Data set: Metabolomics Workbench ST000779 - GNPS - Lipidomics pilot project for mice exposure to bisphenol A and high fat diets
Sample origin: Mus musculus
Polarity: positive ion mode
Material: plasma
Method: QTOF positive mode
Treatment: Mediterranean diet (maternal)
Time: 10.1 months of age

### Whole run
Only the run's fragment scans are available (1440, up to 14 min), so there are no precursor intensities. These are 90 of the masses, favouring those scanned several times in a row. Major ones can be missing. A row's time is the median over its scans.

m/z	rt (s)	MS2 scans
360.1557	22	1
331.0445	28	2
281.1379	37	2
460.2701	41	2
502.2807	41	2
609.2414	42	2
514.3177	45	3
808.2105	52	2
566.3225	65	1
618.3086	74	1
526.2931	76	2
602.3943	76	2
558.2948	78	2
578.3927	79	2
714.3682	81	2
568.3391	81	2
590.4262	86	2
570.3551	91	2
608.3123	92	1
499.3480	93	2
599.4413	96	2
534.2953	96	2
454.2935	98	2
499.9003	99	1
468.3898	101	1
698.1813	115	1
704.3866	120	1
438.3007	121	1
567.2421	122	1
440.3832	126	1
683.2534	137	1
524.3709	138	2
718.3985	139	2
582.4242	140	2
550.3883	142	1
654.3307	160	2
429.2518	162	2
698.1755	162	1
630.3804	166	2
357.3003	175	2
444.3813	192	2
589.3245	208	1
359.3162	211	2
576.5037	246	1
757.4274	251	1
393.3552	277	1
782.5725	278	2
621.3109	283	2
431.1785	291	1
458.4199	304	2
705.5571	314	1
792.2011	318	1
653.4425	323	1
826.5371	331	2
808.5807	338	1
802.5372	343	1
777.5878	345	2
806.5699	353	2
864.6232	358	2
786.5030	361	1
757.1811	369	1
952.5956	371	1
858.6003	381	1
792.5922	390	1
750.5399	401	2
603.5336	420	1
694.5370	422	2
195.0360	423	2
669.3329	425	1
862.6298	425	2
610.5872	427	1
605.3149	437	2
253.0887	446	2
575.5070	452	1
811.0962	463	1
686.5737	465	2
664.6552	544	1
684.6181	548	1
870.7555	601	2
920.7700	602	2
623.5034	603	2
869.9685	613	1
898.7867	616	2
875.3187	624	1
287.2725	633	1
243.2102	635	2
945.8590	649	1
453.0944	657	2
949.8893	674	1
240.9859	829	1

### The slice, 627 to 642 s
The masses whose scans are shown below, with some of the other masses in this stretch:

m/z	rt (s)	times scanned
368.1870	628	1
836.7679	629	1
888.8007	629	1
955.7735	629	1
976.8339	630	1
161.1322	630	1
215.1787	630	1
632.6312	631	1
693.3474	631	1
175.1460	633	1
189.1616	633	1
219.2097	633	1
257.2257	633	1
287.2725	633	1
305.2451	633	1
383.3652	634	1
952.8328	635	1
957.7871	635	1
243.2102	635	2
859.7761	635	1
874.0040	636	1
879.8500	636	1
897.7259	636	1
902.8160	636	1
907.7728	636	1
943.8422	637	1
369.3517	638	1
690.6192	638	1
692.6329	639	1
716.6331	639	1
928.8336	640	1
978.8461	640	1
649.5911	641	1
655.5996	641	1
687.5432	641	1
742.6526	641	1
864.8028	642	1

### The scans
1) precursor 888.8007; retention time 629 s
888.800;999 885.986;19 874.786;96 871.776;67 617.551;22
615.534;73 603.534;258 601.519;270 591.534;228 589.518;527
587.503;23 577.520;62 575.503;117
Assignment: Fragment formulas: 603.534 C39H71O4+, 601.519 C39H69O4+, 589.518 C38H69O4+. Lipid: TG 53:3 (C56H102O6, [M+NH4]+). Only the total of carbons and double bonds is known.

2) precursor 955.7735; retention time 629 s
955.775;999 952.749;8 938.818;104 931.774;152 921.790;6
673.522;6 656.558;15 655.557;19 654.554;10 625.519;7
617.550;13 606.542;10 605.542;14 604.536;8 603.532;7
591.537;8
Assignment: Ion formula C61H104NaO6+; adduct and structure open. This ion alone may not settle the call.

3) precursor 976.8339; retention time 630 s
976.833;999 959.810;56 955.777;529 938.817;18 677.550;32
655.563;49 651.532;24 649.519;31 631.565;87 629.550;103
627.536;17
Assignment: Precursor loses NH3 to 959.810. Fragment formulas: 959.810 C63H107O6+, 631.565 C41H75O4+, 629.550 C41H73O4+. Ion formula probably C63H110NO6+.

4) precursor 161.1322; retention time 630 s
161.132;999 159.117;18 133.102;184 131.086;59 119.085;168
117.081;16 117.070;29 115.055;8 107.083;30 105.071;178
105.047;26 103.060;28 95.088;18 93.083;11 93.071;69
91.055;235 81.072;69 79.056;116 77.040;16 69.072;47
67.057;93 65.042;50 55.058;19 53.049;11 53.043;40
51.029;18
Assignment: Ion formula C12H17+; adduct and structure open.

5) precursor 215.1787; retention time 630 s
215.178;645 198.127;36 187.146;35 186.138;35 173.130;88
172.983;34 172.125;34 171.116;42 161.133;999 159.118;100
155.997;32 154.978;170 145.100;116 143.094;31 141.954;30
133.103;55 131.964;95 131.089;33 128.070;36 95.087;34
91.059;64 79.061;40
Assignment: Ion formula probably C16H23+.

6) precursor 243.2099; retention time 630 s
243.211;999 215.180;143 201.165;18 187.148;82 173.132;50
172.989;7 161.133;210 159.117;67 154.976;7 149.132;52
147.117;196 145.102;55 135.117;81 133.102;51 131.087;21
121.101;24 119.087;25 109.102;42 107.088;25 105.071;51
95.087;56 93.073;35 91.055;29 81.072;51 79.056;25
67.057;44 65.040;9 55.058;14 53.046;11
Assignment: Assigned product ions: 215.180 C16H23+, 187.148 C14H19+, 161.133 C12H17+, 147.117 C11H15+. Ion formula C18H27+; adduct and structure open.

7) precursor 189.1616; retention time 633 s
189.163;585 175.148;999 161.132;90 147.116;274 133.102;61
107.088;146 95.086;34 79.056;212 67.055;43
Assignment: Fragments with one fitting formula: 161.132 C12H17+, 147.116 C11H15+.

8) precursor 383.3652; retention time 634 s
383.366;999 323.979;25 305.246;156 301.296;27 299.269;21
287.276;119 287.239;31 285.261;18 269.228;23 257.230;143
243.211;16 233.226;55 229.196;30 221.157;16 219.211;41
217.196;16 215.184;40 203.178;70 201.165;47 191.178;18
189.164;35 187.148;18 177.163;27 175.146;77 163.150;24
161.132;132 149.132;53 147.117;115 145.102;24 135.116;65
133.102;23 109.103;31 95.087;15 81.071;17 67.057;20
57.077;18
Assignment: Ion formula probably C28H47+. A better scan would help confirm this.

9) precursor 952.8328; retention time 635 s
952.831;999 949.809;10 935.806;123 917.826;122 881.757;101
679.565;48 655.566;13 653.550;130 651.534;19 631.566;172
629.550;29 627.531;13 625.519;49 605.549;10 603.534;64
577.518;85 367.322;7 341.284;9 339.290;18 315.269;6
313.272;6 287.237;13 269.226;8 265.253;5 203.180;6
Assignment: Ion formula C61H110NO6+; adduct and structure open. Class: Glycerolipids.

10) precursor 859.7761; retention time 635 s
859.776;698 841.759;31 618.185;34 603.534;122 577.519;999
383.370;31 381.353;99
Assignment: Ion C55H103O6+, likely [M+H]+ of C55H102O6; structure open. Class: Glycerolipids.

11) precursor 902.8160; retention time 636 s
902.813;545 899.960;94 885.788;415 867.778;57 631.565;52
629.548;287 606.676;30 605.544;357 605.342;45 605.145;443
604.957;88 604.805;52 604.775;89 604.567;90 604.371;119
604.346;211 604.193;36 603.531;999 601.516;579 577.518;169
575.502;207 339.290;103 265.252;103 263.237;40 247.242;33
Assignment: Fragments: 885.788 C57H105O6+, 629.548 C41H73O4+, 577.518 C37H69O4+, 575.502 C37H67O4+. Lipid: TG 54:3 (C57H104O6, [M+NH4]+).

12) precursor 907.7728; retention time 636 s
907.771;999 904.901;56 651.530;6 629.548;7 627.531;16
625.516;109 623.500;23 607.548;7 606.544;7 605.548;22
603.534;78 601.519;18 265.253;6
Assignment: Comes out with scan 11, and the two masses fit one molecule, C57H104O6, as [M+NH4]+ there and [M+Na]+ here. The ion is then C57H104NaO6+.

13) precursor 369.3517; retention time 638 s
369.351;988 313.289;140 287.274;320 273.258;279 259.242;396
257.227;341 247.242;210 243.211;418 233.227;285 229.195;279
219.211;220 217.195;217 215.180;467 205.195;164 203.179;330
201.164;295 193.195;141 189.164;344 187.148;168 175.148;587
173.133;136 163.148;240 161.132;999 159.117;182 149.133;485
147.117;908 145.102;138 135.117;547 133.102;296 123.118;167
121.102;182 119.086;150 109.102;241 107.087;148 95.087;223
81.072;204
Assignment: Ion formula C27H45+; adduct and structure open. Class: Steroids and steroid derivatives.

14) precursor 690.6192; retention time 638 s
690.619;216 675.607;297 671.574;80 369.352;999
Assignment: Level 3: CE 20:4 | C47H76O2 | [M+NH4]+.

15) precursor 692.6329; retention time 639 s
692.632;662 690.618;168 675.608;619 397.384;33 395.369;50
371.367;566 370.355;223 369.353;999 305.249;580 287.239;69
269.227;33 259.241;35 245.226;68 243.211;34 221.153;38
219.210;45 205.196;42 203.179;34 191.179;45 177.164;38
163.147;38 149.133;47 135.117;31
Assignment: cholesteryl ester; CE 20:3; C47H78O2; [M+NH4]+.

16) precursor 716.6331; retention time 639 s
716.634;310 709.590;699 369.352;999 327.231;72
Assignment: Fragments: 369.352 C27H45+, 327.231 C22H31O2+. Level 3: CE 22:5 | C49H78O2 | [M+NH4]+. The chain is known only by its carbons and double bonds.

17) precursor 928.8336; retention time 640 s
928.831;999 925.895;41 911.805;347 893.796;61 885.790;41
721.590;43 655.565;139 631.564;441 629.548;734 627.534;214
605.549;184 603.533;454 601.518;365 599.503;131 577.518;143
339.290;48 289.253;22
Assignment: Lipid: TG 56:4 (C59H106O6, [M+NH4]+).

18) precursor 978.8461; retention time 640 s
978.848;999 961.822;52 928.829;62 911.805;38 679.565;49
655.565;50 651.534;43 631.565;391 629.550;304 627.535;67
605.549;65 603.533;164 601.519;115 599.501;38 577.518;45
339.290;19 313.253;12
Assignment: Precursor loses NH3 to 961.822. Ion C63H112NO6+, likely [M+NH4]+ of C63H108O6; structure open. Class: Glycerolipids.

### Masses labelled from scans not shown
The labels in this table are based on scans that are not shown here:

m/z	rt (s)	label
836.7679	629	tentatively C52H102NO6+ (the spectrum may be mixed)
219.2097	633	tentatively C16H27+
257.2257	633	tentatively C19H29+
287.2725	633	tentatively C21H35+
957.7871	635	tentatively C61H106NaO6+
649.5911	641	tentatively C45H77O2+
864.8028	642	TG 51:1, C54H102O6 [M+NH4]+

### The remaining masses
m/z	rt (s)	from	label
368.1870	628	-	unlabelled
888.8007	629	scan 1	TG 53:3, C56H102O6 [M+NH4]+
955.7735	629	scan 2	probably C61H104NaO6+
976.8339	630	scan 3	tentatively C63H110NO6+
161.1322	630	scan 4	C12H17+
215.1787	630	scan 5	tentatively C16H23+
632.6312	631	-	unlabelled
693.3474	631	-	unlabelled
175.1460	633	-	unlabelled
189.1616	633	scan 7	unlabelled
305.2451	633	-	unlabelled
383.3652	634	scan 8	tentatively C28H47+
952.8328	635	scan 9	C61H110NO6+
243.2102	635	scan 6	C18H27+
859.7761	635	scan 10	probably C55H102O6 [M+H]+
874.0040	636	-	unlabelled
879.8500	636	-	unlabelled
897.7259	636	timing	probably [M+K]+ of the molecule that gives 859.7761 (C55H102O6)
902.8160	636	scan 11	TG 54:3, C57H104O6 [M+NH4]+
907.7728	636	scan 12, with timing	probably [M+Na]+ of the molecule that gives 902.8160 (TG 54:3)
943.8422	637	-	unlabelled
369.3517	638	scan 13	C27H45+
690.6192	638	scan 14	CE 20:4, C47H76O2 [M+NH4]+
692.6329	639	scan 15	CE 20:3, C47H78O2 [M+NH4]+
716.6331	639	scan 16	CE 22:5, C49H78O2 [M+NH4]+
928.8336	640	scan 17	TG 56:4, C59H106O6 [M+NH4]+
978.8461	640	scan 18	probably C63H108O6 [M+NH4]+
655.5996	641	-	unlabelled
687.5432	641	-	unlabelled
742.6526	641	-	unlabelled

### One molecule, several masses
- At 635 s, 2 masses probably come from one molecule, C55H102O6: 859.7761 [M+H]+ and 897.7259 [M+K]+.
- At 636 s, 2 masses probably come from one molecule, TG 54:3 (C57H104O6): 902.8160 [M+NH4]+ and 907.7728 [M+Na]+.